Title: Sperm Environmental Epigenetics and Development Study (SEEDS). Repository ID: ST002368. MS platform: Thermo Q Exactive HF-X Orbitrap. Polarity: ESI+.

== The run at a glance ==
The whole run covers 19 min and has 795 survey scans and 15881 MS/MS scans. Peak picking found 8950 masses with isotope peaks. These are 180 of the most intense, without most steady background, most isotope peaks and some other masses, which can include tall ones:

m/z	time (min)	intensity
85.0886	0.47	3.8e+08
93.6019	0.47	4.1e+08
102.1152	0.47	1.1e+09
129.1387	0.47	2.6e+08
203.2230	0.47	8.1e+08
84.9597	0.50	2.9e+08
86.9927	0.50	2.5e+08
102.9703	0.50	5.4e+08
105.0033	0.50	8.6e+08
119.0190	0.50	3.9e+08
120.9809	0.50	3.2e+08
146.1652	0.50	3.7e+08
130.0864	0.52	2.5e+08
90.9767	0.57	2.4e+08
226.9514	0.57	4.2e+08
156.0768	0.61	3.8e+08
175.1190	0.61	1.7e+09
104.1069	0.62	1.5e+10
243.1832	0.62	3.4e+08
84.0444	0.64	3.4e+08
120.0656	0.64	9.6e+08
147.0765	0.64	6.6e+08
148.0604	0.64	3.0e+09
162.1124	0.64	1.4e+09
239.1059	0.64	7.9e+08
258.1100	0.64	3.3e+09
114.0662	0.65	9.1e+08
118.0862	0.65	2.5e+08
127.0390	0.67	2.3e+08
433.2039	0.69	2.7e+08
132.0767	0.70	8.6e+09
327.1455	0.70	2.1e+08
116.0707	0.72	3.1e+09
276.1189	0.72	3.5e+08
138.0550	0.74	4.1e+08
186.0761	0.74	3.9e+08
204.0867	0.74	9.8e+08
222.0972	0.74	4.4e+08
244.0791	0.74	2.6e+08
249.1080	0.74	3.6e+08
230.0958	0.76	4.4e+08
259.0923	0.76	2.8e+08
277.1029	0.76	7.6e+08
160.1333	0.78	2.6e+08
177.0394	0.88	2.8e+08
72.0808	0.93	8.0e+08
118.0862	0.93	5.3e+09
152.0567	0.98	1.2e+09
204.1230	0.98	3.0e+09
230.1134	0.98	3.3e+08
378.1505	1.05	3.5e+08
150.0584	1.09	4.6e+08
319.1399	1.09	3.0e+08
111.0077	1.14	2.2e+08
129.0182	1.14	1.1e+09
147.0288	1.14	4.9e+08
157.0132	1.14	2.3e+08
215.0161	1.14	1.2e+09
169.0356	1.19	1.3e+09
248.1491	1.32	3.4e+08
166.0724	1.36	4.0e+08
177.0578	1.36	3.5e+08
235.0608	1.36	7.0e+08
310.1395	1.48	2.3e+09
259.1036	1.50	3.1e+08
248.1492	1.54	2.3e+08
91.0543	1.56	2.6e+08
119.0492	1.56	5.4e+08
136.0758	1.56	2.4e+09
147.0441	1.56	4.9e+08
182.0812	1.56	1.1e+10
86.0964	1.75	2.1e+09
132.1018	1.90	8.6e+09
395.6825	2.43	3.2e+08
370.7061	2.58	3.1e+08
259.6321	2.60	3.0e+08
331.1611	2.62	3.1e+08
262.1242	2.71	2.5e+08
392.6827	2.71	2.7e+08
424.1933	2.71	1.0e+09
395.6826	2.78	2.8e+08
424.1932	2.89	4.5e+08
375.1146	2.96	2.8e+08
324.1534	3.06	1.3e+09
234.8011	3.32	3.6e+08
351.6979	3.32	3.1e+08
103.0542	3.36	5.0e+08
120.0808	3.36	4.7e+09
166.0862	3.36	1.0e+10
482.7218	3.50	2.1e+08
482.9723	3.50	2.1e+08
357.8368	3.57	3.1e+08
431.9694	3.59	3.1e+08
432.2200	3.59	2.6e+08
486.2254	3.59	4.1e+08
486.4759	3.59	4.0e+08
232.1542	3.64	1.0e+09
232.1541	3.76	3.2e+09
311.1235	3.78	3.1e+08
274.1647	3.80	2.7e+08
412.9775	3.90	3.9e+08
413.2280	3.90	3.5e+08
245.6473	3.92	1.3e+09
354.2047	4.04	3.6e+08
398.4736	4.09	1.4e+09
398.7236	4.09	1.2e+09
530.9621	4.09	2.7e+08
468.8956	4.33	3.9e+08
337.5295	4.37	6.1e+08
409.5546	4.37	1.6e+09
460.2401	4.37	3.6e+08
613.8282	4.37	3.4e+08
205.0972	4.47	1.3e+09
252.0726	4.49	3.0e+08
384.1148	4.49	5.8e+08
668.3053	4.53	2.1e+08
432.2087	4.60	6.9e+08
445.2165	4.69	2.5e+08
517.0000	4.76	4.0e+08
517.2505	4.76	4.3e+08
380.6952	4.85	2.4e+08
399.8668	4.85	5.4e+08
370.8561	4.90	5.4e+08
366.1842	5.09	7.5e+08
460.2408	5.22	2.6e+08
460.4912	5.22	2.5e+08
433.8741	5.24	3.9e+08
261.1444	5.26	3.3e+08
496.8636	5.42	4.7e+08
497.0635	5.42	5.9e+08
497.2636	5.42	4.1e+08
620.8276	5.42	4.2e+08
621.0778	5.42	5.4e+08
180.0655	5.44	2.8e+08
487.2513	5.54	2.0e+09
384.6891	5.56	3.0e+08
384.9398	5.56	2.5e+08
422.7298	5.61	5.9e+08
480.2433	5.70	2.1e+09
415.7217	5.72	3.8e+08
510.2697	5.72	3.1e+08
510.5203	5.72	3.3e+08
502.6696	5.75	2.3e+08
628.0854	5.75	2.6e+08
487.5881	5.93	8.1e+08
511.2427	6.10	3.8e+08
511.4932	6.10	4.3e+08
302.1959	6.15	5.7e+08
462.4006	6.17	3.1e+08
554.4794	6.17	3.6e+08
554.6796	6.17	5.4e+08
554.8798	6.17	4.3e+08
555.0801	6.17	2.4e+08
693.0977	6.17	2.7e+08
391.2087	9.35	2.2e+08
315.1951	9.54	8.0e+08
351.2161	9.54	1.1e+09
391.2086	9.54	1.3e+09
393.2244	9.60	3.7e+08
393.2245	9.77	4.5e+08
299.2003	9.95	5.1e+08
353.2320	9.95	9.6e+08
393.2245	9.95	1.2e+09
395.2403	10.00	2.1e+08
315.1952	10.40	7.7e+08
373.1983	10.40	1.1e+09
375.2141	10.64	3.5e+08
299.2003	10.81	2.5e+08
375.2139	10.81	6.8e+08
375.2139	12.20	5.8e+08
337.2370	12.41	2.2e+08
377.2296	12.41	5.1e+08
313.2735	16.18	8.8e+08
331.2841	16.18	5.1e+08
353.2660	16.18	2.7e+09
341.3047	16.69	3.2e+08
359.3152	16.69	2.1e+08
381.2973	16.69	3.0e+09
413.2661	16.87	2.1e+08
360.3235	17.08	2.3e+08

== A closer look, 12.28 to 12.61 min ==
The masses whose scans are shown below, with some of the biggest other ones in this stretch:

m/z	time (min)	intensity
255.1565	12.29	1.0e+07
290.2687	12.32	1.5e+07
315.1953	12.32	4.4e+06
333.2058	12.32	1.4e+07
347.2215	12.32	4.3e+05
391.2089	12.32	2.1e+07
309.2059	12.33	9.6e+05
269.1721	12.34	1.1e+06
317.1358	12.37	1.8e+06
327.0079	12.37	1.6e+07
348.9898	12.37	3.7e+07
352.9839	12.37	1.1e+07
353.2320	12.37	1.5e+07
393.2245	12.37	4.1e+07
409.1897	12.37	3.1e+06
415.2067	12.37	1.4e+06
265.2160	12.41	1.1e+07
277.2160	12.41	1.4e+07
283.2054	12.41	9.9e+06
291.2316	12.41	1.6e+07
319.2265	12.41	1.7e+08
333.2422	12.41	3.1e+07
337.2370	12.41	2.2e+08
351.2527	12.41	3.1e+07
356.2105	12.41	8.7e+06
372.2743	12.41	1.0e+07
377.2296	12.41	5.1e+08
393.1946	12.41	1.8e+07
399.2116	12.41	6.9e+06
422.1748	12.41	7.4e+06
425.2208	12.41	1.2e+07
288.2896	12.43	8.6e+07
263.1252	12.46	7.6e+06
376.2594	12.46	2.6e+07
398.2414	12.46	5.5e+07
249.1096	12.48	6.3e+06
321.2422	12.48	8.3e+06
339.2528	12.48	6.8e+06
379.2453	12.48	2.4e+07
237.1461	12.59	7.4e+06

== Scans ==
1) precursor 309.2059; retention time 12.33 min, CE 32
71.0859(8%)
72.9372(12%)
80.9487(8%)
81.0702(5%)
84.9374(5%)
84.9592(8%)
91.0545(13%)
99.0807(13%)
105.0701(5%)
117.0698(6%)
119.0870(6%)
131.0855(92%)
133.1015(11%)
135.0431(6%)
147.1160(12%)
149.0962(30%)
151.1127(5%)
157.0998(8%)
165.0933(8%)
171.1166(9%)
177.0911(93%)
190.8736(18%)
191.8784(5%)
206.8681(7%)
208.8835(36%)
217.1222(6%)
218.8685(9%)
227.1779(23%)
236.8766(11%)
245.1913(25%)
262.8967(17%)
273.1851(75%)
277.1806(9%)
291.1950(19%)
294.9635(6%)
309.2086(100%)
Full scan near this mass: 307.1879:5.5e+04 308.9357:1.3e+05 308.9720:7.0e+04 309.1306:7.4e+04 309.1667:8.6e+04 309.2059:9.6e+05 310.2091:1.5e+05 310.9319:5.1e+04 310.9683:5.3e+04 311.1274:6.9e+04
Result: Precursor loses H2O to 291.1950, CH4O to 277.1806, 2 H2O to 273.1851. Tentative formulas, best first: C18H29O4+ 0.90. Assuming C18H29O4+: peaks explained: 291.1950 C18H27O3+, 277.1806 C17H25O3+, 273.1851 C18H25O2+, 177.0911 C11H13O2+, 151.1127 C10H15O+, 149.0962 C10H13O+, 147.1160 C11H15+, 133.1015 C10H13+, 131.0855 C10H11+, 117.0698 C9H9+, 105.0701 C8H9+, 99.0807 C6H11O+, 91.0545 C7H7+, 81.0702 C6H9+, 71.0859 C5H11+. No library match.

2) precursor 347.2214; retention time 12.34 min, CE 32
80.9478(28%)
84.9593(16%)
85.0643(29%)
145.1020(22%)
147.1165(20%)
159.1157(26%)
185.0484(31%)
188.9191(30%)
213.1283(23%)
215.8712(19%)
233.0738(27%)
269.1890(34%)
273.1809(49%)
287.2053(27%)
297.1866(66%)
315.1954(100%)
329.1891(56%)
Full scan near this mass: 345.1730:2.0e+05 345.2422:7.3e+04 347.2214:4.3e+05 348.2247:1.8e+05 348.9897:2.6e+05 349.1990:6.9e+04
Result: The ion is C21H31O4+.

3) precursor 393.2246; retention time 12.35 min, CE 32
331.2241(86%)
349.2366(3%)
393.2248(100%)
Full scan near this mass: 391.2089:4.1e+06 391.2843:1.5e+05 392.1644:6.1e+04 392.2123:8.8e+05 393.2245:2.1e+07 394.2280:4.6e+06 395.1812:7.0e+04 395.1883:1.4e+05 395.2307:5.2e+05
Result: Best ion formula, uncertain: C20H34NaO6+.
Peak formulas, by exact mass:
331.2241: C19H32NaO3+
393.2248: C20H34NaO6+ (precursor)

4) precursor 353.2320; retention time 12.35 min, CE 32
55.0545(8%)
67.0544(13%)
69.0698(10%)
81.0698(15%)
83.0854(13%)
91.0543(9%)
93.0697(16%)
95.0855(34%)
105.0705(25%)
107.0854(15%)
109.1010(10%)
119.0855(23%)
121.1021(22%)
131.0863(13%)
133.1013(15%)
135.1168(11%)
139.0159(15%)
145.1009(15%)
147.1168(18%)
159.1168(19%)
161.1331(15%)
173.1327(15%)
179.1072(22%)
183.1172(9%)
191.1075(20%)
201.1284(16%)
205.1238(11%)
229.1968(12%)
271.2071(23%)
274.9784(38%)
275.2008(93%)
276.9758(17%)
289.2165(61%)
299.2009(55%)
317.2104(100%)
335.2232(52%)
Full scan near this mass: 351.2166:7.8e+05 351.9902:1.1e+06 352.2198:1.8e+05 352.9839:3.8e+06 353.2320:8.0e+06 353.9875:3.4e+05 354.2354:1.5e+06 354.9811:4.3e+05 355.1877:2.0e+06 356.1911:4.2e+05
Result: C20H33O5+; most likely C20H32O5 as [M+H]+. No structure assigned.
Peak formulas, by exact mass:
55.0545: C4H7+
67.0544: C5H7+
69.0698: C5H9+
81.0698: C6H9+
83.0854: C6H11+
91.0543: C7H7+
93.0697: C7H9+
95.0855: C7H11+
105.0705: C8H9+
107.0854: C8H11+
109.1010: C8H13+
119.0855: C9H11+
121.1021: C9H13+
131.0863: C10H11+
133.1013: C10H13+
135.1168: C10H15+
145.1009: C11H13+
147.1168: C11H15+
159.1168: C12H15+
161.1331: C12H17+
173.1327: C13H17+
179.1072: C11H15O2+
183.1172: C14H15+
191.1075: C12H15O2+
275.2008: C18H27O2+
289.2165: C19H29O2+
299.2009: C20H27O2+
317.2104: C20H29O3+

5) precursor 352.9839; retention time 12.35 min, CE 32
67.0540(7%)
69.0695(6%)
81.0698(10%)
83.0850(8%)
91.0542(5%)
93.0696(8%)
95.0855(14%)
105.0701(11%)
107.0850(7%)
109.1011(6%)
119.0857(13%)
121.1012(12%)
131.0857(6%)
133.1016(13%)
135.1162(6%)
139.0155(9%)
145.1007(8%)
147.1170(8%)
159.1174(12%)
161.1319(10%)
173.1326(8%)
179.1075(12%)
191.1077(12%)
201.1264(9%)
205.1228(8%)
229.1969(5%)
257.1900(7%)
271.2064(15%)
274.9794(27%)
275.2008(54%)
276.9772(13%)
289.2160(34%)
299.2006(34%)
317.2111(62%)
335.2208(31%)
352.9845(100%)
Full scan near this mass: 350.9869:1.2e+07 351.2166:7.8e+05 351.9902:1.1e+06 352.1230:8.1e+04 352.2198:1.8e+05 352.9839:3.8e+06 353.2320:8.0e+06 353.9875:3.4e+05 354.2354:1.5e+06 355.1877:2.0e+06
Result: Likely inorganic or metal-containing ion. This scan alone may not settle the call. The spectrum may be mixed.

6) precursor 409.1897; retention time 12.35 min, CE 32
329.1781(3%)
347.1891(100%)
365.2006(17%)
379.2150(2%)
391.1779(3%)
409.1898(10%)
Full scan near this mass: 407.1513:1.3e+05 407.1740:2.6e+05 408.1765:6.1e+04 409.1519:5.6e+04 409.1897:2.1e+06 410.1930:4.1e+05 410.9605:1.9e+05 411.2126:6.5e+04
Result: Precursor loses CO2 to 365.2006. Tentative formulas, best first: C18H33O8S+ 0.13. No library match.

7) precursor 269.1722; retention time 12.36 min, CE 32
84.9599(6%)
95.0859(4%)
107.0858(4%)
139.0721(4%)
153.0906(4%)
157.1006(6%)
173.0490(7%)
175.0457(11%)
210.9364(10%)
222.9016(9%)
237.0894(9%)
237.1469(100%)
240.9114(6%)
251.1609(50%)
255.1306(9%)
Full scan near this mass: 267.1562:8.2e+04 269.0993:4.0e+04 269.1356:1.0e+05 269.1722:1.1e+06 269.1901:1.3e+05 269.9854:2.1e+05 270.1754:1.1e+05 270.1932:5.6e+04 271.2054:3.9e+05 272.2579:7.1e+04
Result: Precursor loses H2O to 251.1609, CH4O to 237.1469. Formula: undetermined. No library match.

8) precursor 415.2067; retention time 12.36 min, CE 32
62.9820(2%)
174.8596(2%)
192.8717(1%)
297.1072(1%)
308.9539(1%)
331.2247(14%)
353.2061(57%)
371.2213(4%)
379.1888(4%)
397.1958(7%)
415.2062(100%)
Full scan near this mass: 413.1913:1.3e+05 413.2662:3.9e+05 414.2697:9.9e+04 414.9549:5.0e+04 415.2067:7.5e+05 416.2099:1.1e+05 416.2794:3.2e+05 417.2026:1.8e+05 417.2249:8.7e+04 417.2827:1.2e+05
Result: Precursor loses H2O to 397.1958. Formula: undetermined. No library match.

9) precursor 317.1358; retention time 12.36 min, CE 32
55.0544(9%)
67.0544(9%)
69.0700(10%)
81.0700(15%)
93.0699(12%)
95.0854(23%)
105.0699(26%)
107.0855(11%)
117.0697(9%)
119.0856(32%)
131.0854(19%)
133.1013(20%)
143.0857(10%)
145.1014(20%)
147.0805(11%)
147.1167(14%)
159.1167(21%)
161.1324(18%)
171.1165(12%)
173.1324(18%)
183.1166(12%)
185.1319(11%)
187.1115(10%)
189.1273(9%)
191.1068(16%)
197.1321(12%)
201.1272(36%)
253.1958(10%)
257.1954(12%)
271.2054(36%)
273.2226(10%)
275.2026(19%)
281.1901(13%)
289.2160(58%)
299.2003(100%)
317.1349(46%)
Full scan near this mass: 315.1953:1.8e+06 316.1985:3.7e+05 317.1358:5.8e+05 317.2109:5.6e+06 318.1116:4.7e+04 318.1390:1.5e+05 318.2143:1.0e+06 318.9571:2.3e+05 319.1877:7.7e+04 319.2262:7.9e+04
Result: C16H22NaO5+; most likely C16H22O5 as [M+Na]+. No structure assigned. The spectrum may be mixed.
Peak formulas, by exact mass:
55.0544: C4H7+
67.0544: C5H7+
69.0700: C5H9+
81.0700: C6H9+
93.0699: C7H9+
95.0854: C7H11+
105.0699: C8H9+
107.0855: C8H11+
117.0697: C9H9+
119.0856: C9H11+
131.0854: C10H11+
133.1013: C10H13+
143.0857: C11H11+
145.1014: C11H13+
147.0805: C10H11O+
147.1167: C11H15+
159.1167: C12H15+
161.1324: C12H17+
171.1165: C13H15+
173.1324: C13H17+
183.1166: C14H15+
185.1319: C14H17+
187.1115: C13H15O+
189.1273: C13H17O+
191.1068: C12H15O2+
197.1321: C15H17+
201.1272: C14H17O+
317.1349: C16H22NaO5+ (precursor)

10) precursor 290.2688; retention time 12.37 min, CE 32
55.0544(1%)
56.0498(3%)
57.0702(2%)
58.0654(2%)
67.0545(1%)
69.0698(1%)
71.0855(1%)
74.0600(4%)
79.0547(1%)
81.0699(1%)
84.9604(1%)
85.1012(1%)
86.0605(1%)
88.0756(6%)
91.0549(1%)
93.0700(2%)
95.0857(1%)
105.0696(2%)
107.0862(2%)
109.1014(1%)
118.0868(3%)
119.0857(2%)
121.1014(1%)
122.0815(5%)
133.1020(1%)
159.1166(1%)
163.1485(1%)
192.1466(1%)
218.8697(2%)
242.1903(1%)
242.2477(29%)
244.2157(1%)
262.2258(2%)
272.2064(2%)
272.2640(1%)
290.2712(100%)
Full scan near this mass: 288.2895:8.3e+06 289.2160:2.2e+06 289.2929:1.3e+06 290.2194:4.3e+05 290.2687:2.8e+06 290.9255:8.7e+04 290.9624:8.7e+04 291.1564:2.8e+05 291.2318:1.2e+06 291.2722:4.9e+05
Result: Tentative formulas, best first: C16H36NO3+ 0.84. Assuming C16H36NO3+: fragments: 242.2477 C15H32NO+, 122.0815 C4H12NO3+, 119.0857 C9H11+, 118.0868 C5H12NO2+, 107.0862 C8H11+, 105.0696 C8H9+, 93.0700 C7H9+, 88.0756 C4H10NO+, 74.0600 C3H8NO+, 67.0545 C5H7+, 58.0654 C3H8N+, 57.0702 C4H9+, 56.0498 C3H6N+. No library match.

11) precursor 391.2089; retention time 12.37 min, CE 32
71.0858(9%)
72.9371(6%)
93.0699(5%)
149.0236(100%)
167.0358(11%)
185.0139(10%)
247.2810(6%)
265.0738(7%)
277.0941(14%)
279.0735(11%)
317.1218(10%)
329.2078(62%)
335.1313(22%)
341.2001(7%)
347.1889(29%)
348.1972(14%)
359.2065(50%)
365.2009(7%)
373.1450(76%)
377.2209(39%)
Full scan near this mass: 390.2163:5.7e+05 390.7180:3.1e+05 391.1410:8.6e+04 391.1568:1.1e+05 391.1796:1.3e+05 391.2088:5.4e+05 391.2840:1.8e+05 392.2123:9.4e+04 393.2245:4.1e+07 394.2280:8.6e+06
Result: Best ion formula, uncertain: C20H32NaO6+. This scan alone may not settle the call. The spectrum may be mixed.

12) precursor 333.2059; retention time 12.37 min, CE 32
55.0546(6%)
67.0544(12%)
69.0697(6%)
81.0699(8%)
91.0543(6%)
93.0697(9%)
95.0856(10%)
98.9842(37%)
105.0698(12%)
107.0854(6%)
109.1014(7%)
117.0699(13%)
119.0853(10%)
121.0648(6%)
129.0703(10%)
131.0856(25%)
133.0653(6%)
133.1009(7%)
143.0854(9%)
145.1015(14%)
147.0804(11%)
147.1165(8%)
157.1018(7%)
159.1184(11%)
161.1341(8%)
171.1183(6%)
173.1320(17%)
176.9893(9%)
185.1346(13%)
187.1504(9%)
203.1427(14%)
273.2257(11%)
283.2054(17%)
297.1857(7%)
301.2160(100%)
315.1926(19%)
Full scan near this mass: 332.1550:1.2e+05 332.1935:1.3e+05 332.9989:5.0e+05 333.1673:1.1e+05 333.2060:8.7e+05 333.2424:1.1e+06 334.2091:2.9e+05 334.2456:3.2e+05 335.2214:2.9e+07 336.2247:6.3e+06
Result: The ion is C20H29O4+. The spectrum may be mixed.

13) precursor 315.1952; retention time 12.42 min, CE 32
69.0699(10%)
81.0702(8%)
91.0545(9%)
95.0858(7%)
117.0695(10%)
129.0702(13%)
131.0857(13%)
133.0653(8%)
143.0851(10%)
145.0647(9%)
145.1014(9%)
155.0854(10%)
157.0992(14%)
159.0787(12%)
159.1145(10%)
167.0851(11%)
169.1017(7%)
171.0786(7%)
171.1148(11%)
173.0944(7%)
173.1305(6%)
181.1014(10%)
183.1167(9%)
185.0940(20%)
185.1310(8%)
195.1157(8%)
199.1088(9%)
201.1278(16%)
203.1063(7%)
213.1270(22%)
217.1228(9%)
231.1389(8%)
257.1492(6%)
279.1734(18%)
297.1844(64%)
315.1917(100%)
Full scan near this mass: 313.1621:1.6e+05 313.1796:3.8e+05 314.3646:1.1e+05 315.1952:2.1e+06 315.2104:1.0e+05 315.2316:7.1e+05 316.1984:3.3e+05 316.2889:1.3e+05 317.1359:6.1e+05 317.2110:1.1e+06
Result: Precursor loses H2O to 297.1844, 2 H2O to 279.1734. Fragments with one fitting formula: 169.1017 C13H13+, 155.0854 C12H11+, 145.1014 C11H13+, 143.0851 C11H11+, 131.0857 C10H11+, 129.0702 C10H9+, 117.0695 C9H9+, 95.0858 C7H11+, 91.0545 C7H7+, 81.0702 C6H9+, 69.0699 C5H9+. Formula: undetermined. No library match.

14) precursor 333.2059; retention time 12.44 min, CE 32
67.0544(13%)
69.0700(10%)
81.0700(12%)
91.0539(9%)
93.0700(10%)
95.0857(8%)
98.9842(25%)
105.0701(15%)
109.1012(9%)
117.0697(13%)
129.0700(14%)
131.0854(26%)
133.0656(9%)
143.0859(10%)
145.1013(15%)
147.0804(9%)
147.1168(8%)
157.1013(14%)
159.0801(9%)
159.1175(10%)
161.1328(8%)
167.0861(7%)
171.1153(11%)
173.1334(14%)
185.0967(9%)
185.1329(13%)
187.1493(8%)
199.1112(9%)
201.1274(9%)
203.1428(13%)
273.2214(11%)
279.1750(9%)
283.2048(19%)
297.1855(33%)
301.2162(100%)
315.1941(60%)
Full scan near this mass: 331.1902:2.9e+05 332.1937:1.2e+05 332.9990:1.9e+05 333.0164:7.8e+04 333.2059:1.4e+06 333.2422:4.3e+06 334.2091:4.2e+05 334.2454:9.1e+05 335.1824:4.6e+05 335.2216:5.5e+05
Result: The ion is C20H29O4+. The spectrum may be mixed.
Peak formulas, by exact mass:
67.0544: C5H7+
69.0700: C5H9+
81.0700: C6H9+
91.0539: C7H7+
93.0700: C7H9+
95.0857: C7H11+
105.0701: C8H9+
109.1012: C8H13+
117.0697: C9H9+
129.0700: C10H9+
131.0854: C10H11+
133.0656: C9H9O+
143.0859: C11H11+
145.1013: C11H13+
147.0804: C10H11O+
147.1168: C11H15+
157.1013: C12H13+
159.0801: C11H11O+
159.1175: C12H15+
161.1328: C12H17+
167.0861: C13H11+
173.1334: C13H17+
185.0967: C13H13O+
185.1329: C14H17+
199.1112: C14H15O+
201.1274: C14H17O+
203.1428: C14H19O+
279.1750: C20H23O+
297.1855: C20H25O2+

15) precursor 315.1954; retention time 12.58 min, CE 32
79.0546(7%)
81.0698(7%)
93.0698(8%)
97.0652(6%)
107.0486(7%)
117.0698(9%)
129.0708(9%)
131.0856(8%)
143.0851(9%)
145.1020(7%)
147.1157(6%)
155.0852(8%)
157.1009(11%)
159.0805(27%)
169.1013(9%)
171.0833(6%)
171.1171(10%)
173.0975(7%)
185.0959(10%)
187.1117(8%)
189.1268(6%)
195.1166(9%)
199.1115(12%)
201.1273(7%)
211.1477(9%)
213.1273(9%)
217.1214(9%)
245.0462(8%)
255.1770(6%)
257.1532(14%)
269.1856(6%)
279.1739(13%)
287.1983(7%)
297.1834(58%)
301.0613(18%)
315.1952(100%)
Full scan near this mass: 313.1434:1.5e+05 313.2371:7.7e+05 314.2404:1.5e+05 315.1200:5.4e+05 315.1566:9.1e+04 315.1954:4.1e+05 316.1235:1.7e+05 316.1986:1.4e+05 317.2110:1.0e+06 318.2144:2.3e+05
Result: The ion is C20H27O3+. May be an in-source fragment. The spectrum may be mixed.
Peak formulas, by exact mass:
79.0546: C6H7+
81.0698: C6H9+
93.0698: C7H9+
97.0652: C6H9O+
107.0486: C7H7O+
117.0698: C9H9+
129.0708: C10H9+
131.0856: C10H11+
143.0851: C11H11+
145.1020: C11H13+
155.0852: C12H11+
157.1009: C12H13+
159.0805: C11H11O+
169.1013: C13H13+
171.1171: C13H15+
185.0959: C13H13O+
187.1117: C13H15O+
189.1268: C13H17O+
195.1166: C15H15+
199.1115: C14H15O+
201.1273: C14H17O+
211.1477: C16H19+
213.1273: C15H17O+
257.1532: C17H21O2+
279.1739: C20H23O+
315.1952: C20H27O3+ (precursor)

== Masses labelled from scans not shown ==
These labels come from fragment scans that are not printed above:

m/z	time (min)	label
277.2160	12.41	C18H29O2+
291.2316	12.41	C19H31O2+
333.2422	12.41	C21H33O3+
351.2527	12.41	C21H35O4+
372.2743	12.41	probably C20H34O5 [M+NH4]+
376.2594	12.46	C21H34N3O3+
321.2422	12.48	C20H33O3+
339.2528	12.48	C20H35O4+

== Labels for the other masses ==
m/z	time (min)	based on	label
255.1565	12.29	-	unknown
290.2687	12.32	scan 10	unknown
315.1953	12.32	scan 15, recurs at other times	C20H27O3+ (the spectrum may be mixed) (perhaps background, or a peak's tail)
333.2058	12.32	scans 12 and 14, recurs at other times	probably C20H29O4+ (the spectrum may be mixed) (perhaps background, or a peak's tail)
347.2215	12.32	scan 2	probably C21H31O4+
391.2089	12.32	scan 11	tentatively C20H32NaO6+ (the spectrum may be mixed)
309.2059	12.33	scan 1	unknown
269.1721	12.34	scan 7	unknown
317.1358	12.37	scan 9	probably C16H22O5 [M+Na]+ (the spectrum may be mixed)
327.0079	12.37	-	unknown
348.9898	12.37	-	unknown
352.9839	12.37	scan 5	probably an inorganic or metal-containing ion
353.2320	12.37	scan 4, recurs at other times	probably C20H32O5 [M+H]+ (perhaps background, or a peak's tail)
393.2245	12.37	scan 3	tentatively C20H34NaO6+
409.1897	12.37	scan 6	unknown
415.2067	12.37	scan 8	unknown
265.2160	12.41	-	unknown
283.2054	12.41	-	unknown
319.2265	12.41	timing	probably [M+H-2H2O]+ of the molecule that gives 372.2743 (C20H34O5)
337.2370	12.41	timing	probably [M+H-H2O]+ of the molecule that gives 372.2743 (C20H34O5)
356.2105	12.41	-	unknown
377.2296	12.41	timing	probably [M+Na]+ of the molecule that gives 372.2743 (C20H34O5)
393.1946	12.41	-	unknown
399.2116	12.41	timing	probably [M+2Na-H]+ of the molecule that gives 372.2743 (C20H34O5)
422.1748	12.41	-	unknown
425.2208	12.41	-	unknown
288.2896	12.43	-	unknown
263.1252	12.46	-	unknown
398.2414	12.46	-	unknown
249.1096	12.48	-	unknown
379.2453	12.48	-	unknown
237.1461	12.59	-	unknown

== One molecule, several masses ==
- At 12.41 min, 5 masses probably come from one molecule, C20H34O5: 372.2743 [M+NH4]+, 377.2296 [M+Na]+, 337.2370 [M+H-H2O]+, 319.2265 [M+H-2H2O]+ and 399.2116 [M+2Na-H]+.